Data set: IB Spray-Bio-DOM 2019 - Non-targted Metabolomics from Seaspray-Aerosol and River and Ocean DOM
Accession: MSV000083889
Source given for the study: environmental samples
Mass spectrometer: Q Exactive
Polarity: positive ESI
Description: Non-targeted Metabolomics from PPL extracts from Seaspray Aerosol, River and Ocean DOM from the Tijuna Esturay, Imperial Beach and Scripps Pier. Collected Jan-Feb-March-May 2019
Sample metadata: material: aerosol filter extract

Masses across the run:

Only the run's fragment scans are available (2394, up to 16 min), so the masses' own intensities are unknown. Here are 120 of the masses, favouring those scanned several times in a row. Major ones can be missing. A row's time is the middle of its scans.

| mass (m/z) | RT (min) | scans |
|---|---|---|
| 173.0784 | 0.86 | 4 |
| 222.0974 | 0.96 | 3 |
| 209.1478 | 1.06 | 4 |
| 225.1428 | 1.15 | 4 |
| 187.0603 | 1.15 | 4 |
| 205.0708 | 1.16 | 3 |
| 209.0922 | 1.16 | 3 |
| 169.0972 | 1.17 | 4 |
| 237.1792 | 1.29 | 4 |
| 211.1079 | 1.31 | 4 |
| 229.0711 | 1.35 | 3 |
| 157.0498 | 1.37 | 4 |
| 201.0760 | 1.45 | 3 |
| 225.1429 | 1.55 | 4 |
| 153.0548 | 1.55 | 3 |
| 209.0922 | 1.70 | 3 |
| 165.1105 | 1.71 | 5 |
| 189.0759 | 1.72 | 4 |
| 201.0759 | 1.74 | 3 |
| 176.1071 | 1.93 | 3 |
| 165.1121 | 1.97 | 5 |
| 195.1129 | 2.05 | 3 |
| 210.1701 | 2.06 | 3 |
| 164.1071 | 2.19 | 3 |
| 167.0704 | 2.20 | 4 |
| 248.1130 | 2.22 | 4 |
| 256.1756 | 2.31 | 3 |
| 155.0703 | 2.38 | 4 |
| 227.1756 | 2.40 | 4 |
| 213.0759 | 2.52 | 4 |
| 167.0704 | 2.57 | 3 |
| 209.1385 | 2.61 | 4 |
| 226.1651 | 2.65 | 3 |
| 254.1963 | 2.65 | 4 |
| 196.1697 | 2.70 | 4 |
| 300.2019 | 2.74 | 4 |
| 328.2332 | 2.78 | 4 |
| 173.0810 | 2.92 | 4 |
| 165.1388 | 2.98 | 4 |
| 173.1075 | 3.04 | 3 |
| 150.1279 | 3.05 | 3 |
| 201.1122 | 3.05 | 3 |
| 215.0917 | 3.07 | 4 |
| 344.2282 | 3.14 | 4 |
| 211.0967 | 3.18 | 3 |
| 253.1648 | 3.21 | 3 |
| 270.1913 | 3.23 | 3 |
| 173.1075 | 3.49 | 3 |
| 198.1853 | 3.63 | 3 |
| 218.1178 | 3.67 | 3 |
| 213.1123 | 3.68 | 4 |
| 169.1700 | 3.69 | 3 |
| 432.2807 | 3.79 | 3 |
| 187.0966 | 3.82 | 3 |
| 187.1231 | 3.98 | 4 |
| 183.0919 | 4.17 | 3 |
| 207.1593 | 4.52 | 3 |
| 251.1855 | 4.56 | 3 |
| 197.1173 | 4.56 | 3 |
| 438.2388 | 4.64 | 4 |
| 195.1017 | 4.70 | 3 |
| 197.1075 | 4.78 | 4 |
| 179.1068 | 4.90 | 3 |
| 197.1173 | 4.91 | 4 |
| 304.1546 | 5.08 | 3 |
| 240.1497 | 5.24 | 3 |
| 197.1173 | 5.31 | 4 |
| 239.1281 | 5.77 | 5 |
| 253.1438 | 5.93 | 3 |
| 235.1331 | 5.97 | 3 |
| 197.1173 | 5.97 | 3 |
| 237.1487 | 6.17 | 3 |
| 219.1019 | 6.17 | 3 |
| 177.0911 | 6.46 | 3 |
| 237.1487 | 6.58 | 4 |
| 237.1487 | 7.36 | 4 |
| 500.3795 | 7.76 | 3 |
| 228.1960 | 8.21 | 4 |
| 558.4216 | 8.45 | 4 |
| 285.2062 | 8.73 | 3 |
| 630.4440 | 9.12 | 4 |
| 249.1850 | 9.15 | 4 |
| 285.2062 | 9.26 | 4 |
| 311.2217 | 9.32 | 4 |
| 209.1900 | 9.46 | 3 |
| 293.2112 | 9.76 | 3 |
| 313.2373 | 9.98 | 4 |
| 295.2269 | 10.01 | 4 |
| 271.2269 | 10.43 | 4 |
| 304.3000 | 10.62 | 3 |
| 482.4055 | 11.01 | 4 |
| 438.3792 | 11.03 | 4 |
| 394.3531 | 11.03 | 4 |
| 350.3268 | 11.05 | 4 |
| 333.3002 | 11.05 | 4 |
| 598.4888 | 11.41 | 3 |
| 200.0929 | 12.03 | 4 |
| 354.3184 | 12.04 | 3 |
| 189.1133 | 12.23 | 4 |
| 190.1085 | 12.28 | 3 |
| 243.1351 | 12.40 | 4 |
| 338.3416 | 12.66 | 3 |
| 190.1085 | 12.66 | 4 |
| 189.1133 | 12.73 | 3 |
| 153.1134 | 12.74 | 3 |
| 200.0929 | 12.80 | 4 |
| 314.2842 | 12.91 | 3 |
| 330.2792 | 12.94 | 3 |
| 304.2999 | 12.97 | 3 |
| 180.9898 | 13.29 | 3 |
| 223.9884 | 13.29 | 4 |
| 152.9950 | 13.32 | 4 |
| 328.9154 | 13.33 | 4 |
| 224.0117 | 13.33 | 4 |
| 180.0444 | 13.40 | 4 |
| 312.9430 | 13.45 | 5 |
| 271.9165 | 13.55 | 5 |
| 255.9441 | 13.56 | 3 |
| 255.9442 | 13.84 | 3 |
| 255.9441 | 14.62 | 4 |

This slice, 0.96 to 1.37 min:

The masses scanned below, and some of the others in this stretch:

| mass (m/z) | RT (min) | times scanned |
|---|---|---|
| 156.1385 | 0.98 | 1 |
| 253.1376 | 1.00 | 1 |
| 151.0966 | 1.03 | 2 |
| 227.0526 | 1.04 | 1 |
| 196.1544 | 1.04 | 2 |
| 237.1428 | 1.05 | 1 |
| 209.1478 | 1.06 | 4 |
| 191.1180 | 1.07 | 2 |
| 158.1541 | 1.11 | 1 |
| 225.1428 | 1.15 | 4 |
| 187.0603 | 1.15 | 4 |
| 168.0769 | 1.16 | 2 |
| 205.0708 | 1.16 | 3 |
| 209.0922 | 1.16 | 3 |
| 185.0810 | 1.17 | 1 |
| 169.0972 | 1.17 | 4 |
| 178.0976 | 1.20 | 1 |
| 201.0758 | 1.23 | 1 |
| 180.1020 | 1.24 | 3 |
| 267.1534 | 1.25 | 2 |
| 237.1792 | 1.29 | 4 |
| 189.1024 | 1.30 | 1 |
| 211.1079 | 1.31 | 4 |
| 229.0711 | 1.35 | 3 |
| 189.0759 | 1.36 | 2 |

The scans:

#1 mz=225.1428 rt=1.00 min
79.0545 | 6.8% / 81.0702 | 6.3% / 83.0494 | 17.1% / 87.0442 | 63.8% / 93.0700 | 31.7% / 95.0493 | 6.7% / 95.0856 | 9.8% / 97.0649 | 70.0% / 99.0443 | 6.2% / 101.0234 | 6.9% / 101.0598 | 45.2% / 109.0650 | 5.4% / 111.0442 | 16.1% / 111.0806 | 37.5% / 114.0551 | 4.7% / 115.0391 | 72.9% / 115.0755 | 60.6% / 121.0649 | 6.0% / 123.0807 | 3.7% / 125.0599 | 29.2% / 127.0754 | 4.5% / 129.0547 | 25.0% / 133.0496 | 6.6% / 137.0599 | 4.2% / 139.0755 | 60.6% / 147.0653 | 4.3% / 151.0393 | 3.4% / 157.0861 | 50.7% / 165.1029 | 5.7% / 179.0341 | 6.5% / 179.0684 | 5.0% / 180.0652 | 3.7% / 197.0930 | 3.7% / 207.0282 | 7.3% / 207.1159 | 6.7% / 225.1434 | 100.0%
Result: Small ions: 95.0856 C7H11+, 93.0700 C7H9+, 81.0702 C6H9+, 79.0545 C6H7+. No formula scored well. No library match.

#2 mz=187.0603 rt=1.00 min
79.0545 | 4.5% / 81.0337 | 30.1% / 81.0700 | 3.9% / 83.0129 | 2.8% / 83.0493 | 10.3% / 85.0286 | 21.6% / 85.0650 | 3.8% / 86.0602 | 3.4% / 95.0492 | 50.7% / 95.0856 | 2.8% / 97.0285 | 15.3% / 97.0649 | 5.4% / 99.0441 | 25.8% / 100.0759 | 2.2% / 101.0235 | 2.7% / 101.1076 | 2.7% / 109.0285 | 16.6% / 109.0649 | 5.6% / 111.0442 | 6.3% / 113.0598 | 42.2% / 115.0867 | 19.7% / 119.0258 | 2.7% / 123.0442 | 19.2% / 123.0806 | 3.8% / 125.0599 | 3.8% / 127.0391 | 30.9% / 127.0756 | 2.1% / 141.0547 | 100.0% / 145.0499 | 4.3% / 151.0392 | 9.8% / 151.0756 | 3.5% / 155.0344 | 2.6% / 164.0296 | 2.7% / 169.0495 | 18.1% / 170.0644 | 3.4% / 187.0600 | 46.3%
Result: The ion is C8H11O5+. (p = 0.99).
Peak formulas, by exact mass:
- 79.0545 C6H7+
- 81.0337 C5H5O+
- 83.0493 C5H7O+
- 85.0286 C4H5O2+
- 95.0492 C6H7O+
- 97.0285 C5H5O2+
- 97.0649 C6H9O+
- 99.0441 C5H7O2+
- 109.0285 C6H5O2+
- 109.0649 C7H9O+
- 111.0442 C6H7O2+
- 113.0598 C6H9O2+
- 123.0442 C7H7O2+
- 127.0391 C6H7O3+
- 141.0547 C7H9O3+
- 145.0499 C6H9O4+
- 151.0392 C8H7O3+
- 169.0495 C8H9O4+
- 187.0600 C8H11O5+ precursor

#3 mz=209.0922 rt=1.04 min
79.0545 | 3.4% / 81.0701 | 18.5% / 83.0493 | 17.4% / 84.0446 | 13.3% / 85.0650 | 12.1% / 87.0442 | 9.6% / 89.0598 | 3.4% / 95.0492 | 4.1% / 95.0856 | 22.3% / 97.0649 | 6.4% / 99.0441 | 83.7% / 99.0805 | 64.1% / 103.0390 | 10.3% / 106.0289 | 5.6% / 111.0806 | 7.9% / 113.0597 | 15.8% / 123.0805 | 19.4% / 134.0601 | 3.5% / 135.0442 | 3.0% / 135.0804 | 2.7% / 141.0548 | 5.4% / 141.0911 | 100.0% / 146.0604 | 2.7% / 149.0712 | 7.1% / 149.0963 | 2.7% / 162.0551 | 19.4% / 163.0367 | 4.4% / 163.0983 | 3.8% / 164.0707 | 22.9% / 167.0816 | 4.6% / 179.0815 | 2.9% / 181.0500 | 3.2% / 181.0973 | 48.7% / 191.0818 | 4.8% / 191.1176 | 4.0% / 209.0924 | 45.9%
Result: The ion is C10H13N2O3+. (p = 0.99).
Peak formulas, by exact mass:
- 81.0701 C6H9+
- 83.0493 C5H7O+
- 84.0446 C4H6NO+
- 85.0650 C5H9O+
- 87.0442 C4H7O2+
- 95.0492 C6H7O+
- 95.0856 C7H11+
- 97.0649 C6H9O+
- 99.0441 C5H7O2+
- 99.0805 C6H11O+
- 103.0390 C4H7O3+
- 106.0289 C6H4NO+
- 111.0806 C7H11O+
- 113.0597 C6H9O2+
- 141.0548 C7H9O3+
- 141.0911 C8H13O2+
- 149.0712 C8H9N2O+
- 162.0551 C9H8NO2+
- 164.0707 C9H10NO2+
- 167.0816 C8H11N2O2+
- 181.0973 C9H13N2O2+
- 191.0818 C10H11N2O2+
- 209.0924 C10H13N2O3+ precursor

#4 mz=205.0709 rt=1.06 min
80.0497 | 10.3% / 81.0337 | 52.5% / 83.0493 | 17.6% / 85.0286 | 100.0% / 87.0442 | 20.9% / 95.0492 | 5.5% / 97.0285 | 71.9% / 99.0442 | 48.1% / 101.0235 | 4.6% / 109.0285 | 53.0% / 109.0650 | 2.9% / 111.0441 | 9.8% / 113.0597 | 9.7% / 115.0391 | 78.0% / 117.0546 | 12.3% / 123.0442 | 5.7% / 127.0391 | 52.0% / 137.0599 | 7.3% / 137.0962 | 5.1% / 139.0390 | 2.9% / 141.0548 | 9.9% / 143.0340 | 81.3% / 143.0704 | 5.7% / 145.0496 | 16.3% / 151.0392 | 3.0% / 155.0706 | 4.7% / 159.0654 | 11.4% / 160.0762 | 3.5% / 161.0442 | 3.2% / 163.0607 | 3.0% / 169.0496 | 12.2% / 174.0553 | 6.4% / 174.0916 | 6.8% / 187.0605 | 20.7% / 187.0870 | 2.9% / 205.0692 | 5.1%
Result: The ion is C8H13O6+. (p = 1.00).
Peak formulas, by exact mass:
- 81.0337 C5H5O+
- 83.0493 C5H7O+
- 85.0286 C4H5O2+
- 87.0442 C4H7O2+
- 95.0492 C6H7O+
- 97.0285 C5H5O2+
- 99.0442 C5H7O2+
- 101.0235 C4H5O3+
- 109.0285 C6H5O2+
- 111.0441 C6H7O2+
- 113.0597 C6H9O2+
- 115.0391 C5H7O3+
- 117.0546 C5H9O3+
- 123.0442 C7H7O2+
- 127.0391 C6H7O3+
- 141.0548 C7H9O3+
- 143.0340 C6H7O4+
- 143.0704 C7H11O3+
- 145.0496 C6H9O4+
- 159.0654 C7H11O4+
- 169.0496 C8H9O4+
- 187.0605 C8H11O5+
- 205.0692 C8H13O6+ precursor

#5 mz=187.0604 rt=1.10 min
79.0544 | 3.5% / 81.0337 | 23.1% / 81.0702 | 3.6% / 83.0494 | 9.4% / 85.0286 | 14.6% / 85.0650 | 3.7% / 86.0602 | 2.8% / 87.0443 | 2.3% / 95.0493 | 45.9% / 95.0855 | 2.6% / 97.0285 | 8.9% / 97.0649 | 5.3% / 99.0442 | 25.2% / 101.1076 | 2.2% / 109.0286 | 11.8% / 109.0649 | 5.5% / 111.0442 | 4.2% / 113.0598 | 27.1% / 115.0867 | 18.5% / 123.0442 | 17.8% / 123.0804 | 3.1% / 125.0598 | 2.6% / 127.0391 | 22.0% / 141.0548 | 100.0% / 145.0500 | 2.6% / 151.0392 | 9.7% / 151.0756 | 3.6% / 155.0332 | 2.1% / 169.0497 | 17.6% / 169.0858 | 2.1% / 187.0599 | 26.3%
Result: The ion is C8H11O5+. (p = 0.99).
Peak formulas, by exact mass:
- 81.0337 C5H5O+
- 83.0494 C5H7O+
- 85.0286 C4H5O2+
- 95.0493 C6H7O+
- 97.0285 C5H5O2+
- 97.0649 C6H9O+
- 99.0442 C5H7O2+
- 109.0286 C6H5O2+
- 109.0649 C7H9O+
- 111.0442 C6H7O2+
- 113.0598 C6H9O2+
- 123.0442 C7H7O2+
- 127.0391 C6H7O3+
- 141.0548 C7H9O3+
- 151.0392 C8H7O3+
- 169.0497 C8H9O4+
- 187.0599 C8H11O5+ precursor

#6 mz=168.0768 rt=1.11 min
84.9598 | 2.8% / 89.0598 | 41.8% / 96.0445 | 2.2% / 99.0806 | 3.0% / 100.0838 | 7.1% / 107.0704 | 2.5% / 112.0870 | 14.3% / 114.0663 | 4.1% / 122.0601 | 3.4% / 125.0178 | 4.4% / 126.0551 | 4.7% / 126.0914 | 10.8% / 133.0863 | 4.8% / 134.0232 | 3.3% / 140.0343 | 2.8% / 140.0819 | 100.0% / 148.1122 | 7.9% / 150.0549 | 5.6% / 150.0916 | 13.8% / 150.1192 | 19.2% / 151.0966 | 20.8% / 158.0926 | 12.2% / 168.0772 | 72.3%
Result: Best ion formula, uncertain: C7H10N3O2+.

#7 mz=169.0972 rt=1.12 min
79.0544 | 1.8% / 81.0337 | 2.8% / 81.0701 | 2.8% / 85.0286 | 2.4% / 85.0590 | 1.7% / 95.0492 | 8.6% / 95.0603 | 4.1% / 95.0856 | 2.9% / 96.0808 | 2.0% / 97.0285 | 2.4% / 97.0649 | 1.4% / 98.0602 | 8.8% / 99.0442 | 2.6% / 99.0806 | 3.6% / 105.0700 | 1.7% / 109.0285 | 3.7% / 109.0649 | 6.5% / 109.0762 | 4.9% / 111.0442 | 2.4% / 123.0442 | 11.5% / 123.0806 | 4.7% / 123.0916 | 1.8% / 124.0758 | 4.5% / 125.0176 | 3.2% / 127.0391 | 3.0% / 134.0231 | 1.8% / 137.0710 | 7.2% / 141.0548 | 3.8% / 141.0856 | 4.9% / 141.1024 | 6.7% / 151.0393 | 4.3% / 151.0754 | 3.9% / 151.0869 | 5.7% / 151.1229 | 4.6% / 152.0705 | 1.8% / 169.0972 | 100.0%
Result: The ion is C8H13N2O2+. (p = 0.99).
Peak formulas, by exact mass:
- 79.0544 C6H7+
- 81.0337 C5H5O+
- 81.0701 C6H9+
- 85.0286 C4H5O2+
- 95.0492 C6H7O+
- 95.0603 C5H7N2+
- 95.0856 C7H11+
- 96.0808 C6H10N+
- 97.0285 C5H5O2+
- 97.0649 C6H9O+
- 98.0602 C5H8NO+
- 99.0442 C5H7O2+
- 99.0806 C6H11O+
- 109.0285 C6H5O2+
- 109.0649 C7H9O+
- 109.0762 C6H9N2+
- 111.0442 C6H7O2+
- 123.0442 C7H7O2+
- 124.0758 C7H10NO+
- 137.0710 C7H9N2O+
- 141.1024 C7H13N2O+
- 151.0869 C8H11N2O+
- 152.0705 C8H10NO2+
- 169.0972 C8H13N2O2+ precursor
Ranked candidates for C8H12N2O2 [M+H]+:
- 0.23 Cyclo(-Ala-Pro), CC1N=C(O)C2CCCN2C1=O
- 0.77 other

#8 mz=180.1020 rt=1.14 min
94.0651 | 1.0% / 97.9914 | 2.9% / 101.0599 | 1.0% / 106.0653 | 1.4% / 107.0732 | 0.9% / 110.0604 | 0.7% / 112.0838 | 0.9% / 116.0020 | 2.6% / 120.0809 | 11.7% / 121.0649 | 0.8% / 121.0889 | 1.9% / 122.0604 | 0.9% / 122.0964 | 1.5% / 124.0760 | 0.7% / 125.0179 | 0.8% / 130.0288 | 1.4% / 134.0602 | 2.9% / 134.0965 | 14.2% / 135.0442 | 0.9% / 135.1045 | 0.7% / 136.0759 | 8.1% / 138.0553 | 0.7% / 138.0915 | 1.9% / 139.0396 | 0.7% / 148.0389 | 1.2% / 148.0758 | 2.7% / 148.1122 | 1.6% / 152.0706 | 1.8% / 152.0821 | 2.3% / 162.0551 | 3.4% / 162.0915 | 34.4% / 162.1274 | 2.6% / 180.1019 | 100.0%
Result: C10H14NO2+; most likely C10H13NO2 as [M+H]+. No structure assigned. (p = 0.83).
Peak formulas, by exact mass:
- 120.0809 C8H10N+
- 122.0964 C8H12N+
- 134.0602 C8H8NO+
- 134.0965 C9H12N+
- 136.0759 C8H10NO+
- 138.0915 C8H12NO+
- 148.0758 C9H10NO+
- 152.0706 C8H10NO2+
- 162.0915 C10H12NO+
- 180.1019 C10H14NO2+ precursor

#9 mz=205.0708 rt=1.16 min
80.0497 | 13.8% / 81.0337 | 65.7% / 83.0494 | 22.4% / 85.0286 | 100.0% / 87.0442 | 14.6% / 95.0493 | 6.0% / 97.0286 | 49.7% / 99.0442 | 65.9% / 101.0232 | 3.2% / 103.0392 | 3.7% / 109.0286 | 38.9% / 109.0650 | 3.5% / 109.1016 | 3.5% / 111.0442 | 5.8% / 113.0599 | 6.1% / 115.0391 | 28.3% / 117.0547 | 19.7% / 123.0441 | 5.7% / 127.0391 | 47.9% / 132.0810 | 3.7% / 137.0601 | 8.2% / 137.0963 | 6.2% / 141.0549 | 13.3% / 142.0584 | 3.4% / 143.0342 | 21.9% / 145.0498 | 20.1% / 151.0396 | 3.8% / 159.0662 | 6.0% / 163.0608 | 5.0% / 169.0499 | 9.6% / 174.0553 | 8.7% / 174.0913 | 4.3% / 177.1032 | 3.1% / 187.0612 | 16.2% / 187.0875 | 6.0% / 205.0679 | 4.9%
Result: The ion is C8H13O6+. (p = 1.00).
Peak formulas, by exact mass:
- 81.0337 C5H5O+
- 83.0494 C5H7O+
- 85.0286 C4H5O2+
- 87.0442 C4H7O2+
- 95.0493 C6H7O+
- 97.0286 C5H5O2+
- 99.0442 C5H7O2+
- 109.0286 C6H5O2+
- 111.0442 C6H7O2+
- 113.0599 C6H9O2+
- 115.0391 C5H7O3+
- 117.0547 C5H9O3+
- 123.0441 C7H7O2+
- 127.0391 C6H7O3+
- 141.0549 C7H9O3+
- 143.0342 C6H7O4+
- 145.0498 C6H9O4+
- 159.0662 C7H11O4+
- 163.0608 C6H11O5+
- 169.0499 C8H9O4+

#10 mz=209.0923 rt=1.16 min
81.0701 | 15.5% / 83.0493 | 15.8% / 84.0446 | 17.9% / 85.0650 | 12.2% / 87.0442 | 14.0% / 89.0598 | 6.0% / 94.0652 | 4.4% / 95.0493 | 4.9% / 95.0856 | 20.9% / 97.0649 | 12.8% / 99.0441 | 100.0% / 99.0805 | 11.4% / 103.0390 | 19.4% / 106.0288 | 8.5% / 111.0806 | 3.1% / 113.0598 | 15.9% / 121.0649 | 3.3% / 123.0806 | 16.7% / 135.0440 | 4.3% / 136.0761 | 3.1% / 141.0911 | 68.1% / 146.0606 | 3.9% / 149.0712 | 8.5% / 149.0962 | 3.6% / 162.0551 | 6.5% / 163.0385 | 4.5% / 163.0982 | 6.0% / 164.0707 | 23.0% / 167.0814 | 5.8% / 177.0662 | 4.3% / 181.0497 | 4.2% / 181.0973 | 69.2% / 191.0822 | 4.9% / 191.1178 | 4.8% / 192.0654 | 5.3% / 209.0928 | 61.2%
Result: The ion is C10H13N2O3+. (p = 0.98).
Peak formulas, by exact mass:
- 81.0701 C6H9+
- 83.0493 C5H7O+
- 84.0446 C4H6NO+
- 85.0650 C5H9O+
- 87.0442 C4H7O2+
- 89.0598 C4H9O2+
- 94.0652 C6H8N+
- 95.0493 C6H7O+
- 95.0856 C7H11+
- 97.0649 C6H9O+
- 99.0441 C5H7O2+
- 99.0805 C6H11O+
- 103.0390 C4H7O3+
- 106.0288 C6H4NO+
- 113.0598 C6H9O2+
- 135.0440 C8H7O2+
- 141.0911 C8H13O2+
- 149.0712 C8H9N2O+
- 162.0551 C9H8NO2+
- 163.0385 C9H7O3+
- 164.0707 C9H10NO2+
- 167.0814 C8H11N2O2+
- 177.0662 C9H9N2O2+
- 181.0973 C9H13N2O2+
- 191.0822 C10H11N2O2+
- 192.0654 C10H10NO3+
- 209.0928 C10H13N2O3+ precursor

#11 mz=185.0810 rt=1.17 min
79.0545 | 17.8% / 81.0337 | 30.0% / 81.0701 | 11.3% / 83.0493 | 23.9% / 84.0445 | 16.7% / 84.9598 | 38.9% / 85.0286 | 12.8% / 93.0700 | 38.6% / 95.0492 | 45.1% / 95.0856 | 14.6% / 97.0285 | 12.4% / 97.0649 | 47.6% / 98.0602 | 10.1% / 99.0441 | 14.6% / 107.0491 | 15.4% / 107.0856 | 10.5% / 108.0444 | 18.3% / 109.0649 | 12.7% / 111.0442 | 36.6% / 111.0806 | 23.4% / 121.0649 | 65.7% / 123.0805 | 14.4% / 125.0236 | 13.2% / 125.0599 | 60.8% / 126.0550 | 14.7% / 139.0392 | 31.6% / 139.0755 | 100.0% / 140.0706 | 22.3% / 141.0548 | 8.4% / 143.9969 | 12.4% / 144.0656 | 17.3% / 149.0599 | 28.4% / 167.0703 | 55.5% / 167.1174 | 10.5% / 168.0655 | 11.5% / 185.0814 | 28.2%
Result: C9H13O4+; most likely C9H12O4 as [M+H]+. No structure assigned. (p = 0.78).
Peak formulas, by exact mass:
- 79.0545 C6H7+
- 81.0337 C5H5O+
- 81.0701 C6H9+
- 83.0493 C5H7O+
- 85.0286 C4H5O2+
- 93.0700 C7H9+
- 95.0492 C6H7O+
- 95.0856 C7H11+
- 97.0285 C5H5O2+
- 97.0649 C6H9O+
- 99.0441 C5H7O2+
- 107.0491 C7H7O+
- 107.0856 C8H11+
- 109.0649 C7H9O+
- 111.0442 C6H7O2+
- 111.0806 C7H11O+
- 121.0649 C8H9O+
- 125.0236 C6H5O3+
- 125.0599 C7H9O2+
- 139.0392 C7H7O3+
- 139.0755 C8H11O2+
- 141.0548 C7H9O3+
- 149.0599 C9H9O2+
- 167.0703 C9H11O3+
- 185.0814 C9H13O4+ precursor

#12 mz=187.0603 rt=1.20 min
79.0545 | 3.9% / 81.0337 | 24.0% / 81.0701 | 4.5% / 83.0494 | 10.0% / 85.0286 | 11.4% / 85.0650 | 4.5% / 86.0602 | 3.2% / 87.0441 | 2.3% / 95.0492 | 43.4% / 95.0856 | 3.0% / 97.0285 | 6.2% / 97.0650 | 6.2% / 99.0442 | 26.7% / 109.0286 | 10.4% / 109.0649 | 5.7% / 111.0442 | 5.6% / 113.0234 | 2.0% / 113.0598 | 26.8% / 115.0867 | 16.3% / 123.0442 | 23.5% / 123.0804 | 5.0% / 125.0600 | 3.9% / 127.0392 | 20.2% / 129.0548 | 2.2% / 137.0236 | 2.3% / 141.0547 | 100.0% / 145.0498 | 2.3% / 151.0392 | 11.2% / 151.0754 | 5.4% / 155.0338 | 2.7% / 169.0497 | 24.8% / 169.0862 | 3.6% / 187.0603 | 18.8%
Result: The ion is C8H11O5+. (p = 0.99).
Peak formulas, by exact mass:
- 81.0337 C5H5O+
- 81.0701 C6H9+
- 83.0494 C5H7O+
- 85.0286 C4H5O2+
- 85.0650 C5H9O+
- 95.0492 C6H7O+
- 97.0285 C5H5O2+
- 97.0650 C6H9O+
- 99.0442 C5H7O2+
- 109.0286 C6H5O2+
- 109.0649 C7H9O+
- 111.0442 C6H7O2+
- 113.0598 C6H9O2+
- 123.0442 C7H7O2+
- 127.0392 C6H7O3+
- 141.0547 C7H9O3+
- 151.0392 C8H7O3+
- 169.0497 C8H9O4+
- 187.0603 C8H11O5+ precursor

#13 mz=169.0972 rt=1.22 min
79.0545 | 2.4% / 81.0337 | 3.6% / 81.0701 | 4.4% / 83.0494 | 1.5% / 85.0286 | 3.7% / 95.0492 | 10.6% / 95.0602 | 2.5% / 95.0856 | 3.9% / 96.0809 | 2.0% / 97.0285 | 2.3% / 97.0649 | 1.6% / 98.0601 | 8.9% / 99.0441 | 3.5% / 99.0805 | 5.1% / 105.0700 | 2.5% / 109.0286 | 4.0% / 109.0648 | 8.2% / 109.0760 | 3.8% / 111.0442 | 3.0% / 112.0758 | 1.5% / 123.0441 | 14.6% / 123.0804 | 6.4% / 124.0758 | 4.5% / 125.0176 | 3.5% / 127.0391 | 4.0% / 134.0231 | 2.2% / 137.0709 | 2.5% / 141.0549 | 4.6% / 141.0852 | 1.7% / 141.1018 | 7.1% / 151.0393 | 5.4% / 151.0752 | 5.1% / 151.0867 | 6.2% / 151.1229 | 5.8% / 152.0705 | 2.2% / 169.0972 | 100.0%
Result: The ion is C8H13N2O2+. (p = 0.99).
Peak formulas, by exact mass:
- 79.0545 C6H7+
- 81.0337 C5H5O+
- 81.0701 C6H9+
- 83.0494 C5H7O+
- 85.0286 C4H5O2+
- 95.0492 C6H7O+
- 95.0602 C5H7N2+
- 95.0856 C7H11+
- 96.0809 C6H10N+
- 97.0285 C5H5O2+
- 97.0649 C6H9O+
- 98.0601 C5H8NO+
- 99.0441 C5H7O2+
- 99.0805 C6H11O+
- 109.0286 C6H5O2+
- 109.0648 C7H9O+
- 109.0760 C6H9N2+
- 111.0442 C6H7O2+
- 112.0758 C6H10NO+
- 123.0441 C7H7O2+
- 124.0758 C7H10NO+
- 137.0709 C7H9N2O+
- 141.1018 C7H13N2O+
- 151.0867 C8H11N2O+
- 152.0705 C8H10NO2+
- 169.0972 C8H13N2O2+ precursor
Ranked candidates for C8H12N2O2 [M+H]+:
- 0.23 Cyclo(-Ala-Pro), CC1N=C(O)C2CCCN2C1=O
- 0.77 other

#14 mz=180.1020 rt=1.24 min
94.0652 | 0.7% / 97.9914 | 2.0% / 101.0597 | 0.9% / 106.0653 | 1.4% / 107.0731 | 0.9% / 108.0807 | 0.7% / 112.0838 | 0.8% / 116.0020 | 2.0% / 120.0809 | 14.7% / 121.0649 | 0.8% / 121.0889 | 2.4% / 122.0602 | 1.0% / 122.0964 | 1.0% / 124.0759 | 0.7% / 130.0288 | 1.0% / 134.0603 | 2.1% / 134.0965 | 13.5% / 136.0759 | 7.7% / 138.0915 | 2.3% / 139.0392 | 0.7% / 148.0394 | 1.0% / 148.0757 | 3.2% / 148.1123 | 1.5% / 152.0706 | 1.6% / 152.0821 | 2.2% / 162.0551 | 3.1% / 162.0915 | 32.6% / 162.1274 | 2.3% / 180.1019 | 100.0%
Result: C10H14NO2+; most likely C10H13NO2 as [M+H]+. No structure assigned. (p = 0.91).
Peak formulas, by exact mass:
- 106.0653 C7H8N+
- 120.0809 C8H10N+
- 134.0603 C8H8NO+
- 134.0965 C9H12N+
- 136.0759 C8H10NO+
- 138.0915 C8H12NO+
- 148.0757 C9H10NO+
- 152.0706 C8H10NO2+
- 162.0915 C10H12NO+
- 180.1019 C10H14NO2+ precursor
Ranked candidates for C10H13NO2 [M+H]+:
- 0.20 fusaric acid, CCCCc1ccc(C(=O)O)nc1
- 0.04 3-(5-ethyl-2-pyridinyl)propanoic acid, CCc1ccc(CCC(=O)O)nc1
- 0.76 other

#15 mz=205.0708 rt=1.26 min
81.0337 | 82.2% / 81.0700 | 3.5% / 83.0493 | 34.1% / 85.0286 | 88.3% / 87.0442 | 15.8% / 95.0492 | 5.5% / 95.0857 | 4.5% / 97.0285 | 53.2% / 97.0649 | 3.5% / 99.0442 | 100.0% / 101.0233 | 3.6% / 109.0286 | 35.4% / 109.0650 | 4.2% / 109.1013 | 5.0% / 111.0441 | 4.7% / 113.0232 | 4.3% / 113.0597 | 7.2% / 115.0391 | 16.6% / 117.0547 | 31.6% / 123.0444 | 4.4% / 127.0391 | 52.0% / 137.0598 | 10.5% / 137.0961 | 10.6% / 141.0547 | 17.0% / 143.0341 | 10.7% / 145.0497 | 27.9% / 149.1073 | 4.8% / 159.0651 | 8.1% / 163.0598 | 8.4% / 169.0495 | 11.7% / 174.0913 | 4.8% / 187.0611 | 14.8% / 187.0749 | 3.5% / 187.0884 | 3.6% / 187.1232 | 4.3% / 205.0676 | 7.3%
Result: The ion is C8H13O6+. (p = 1.00).
Peak formulas, by exact mass:
- 81.0337 C5H5O+
- 83.0493 C5H7O+
- 85.0286 C4H5O2+
- 87.0442 C4H7O2+
- 95.0492 C6H7O+
- 97.0285 C5H5O2+
- 99.0442 C5H7O2+
- 109.0286 C6H5O2+
- 109.0650 C7H9O+
- 111.0441 C6H7O2+
- 113.0232 C5H5O3+
- 113.0597 C6H9O2+
- 115.0391 C5H7O3+
- 117.0547 C5H9O3+
- 123.0444 C7H7O2+
- 127.0391 C6H7O3+
- 141.0547 C7H9O3+
- 143.0341 C6H7O4+
- 145.0497 C6H9O4+
- 159.0651 C7H11O4+
- 163.0598 C6H11O5+
- 169.0495 C8H9O4+
- 187.0611 C8H11O5+

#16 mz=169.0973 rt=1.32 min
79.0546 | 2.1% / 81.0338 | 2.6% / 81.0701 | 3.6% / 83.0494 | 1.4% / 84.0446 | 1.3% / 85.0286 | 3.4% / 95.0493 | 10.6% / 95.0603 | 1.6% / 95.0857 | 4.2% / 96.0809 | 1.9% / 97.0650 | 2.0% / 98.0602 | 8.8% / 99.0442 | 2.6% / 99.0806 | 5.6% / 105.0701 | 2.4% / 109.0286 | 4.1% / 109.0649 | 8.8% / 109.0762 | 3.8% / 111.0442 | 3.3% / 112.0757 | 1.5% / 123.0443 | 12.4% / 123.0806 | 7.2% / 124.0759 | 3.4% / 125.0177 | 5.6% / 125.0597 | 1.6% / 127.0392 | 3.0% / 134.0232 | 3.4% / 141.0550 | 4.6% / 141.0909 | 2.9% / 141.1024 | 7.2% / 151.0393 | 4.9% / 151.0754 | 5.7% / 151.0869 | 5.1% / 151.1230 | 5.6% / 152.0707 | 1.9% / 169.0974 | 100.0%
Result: The ion is C8H13N2O2+. (p = 0.99).
Peak formulas, by exact mass:
- 79.0546 C6H7+
- 81.0338 C5H5O+
- 81.0701 C6H9+
- 83.0494 C5H7O+
- 84.0446 C4H6NO+
- 85.0286 C4H5O2+
- 95.0493 C6H7O+
- 95.0603 C5H7N2+
- 95.0857 C7H11+
- 96.0809 C6H10N+
- 97.0650 C6H9O+
- 98.0602 C5H8NO+
- 99.0442 C5H7O2+
- 99.0806 C6H11O+
- 109.0286 C6H5O2+
- 109.0649 C7H9O+
- 109.0762 C6H9N2+
- 111.0442 C6H7O2+
- 112.0757 C6H10NO+
- 123.0443 C7H7O2+
- 124.0759 C7H10NO+
- 125.0597 C7H9O2+
- 141.1024 C7H13N2O+
- 151.0869 C8H11N2O+
- 152.0707 C8H10NO2+
- 169.0974 C8H13N2O2+ precursor

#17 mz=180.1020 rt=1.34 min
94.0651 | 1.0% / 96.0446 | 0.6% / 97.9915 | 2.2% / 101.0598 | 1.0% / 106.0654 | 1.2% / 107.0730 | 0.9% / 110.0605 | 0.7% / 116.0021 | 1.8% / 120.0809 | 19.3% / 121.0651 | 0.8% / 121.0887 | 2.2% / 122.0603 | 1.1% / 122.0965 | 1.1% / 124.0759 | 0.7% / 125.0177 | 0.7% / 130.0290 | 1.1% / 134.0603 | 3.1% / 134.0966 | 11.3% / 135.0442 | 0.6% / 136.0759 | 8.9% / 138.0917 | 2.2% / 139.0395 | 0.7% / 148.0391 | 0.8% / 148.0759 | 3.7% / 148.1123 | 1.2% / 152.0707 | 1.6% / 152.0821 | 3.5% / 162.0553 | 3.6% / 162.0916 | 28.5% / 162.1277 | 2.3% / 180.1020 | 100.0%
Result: C10H14NO2+; most likely C10H13NO2 as [M+H]+. No structure assigned. (p = 0.90).
Peak formulas, by exact mass:
- 106.0654 C7H8N+
- 120.0809 C8H10N+
- 134.0603 C8H8NO+
- 134.0966 C9H12N+
- 136.0759 C8H10NO+
- 138.0917 C8H12NO+
- 148.0759 C9H10NO+
- 152.0707 C8H10NO2+
- 162.0916 C10H12NO+
- 180.1020 C10H14NO2+ precursor
Ranked candidates for C10H13NO2 [M+H]+:
- 0.19 fusaric acid, CCCCc1ccc(C(=O)O)nc1
- 0.04 3-(5-ethyl-2-pyridinyl)propanoic acid, CCc1ccc(CCC(=O)O)nc1
- 0.77 other

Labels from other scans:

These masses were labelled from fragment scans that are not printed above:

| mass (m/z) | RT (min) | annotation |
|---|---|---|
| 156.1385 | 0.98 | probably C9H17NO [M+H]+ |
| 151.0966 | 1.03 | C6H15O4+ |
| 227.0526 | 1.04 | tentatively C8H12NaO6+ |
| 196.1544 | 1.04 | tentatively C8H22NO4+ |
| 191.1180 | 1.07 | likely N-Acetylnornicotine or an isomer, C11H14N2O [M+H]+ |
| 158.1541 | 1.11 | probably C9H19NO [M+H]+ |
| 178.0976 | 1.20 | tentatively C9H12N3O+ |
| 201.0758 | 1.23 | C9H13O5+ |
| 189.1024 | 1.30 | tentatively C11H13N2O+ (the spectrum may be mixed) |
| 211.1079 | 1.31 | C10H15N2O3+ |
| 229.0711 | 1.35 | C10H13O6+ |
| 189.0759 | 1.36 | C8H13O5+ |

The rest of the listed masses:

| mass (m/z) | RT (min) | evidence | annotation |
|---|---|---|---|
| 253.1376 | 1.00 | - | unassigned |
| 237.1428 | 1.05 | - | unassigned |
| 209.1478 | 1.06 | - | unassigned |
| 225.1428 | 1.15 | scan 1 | unassigned |
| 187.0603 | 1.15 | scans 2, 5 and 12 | C8H11O5+ |
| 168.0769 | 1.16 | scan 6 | tentatively C7H10N3O2+ |
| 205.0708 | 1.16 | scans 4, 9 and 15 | C8H13O6+ |
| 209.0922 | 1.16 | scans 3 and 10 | C10H13N2O3+ |
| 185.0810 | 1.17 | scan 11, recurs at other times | probably C9H12O4 [M+H]+ (perhaps background, or a peak's tail) |
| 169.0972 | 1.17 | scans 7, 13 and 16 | C8H13N2O2+ |
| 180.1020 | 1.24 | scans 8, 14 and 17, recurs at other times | probably C10H13NO2 [M+H]+ (perhaps background, or a peak's tail) |
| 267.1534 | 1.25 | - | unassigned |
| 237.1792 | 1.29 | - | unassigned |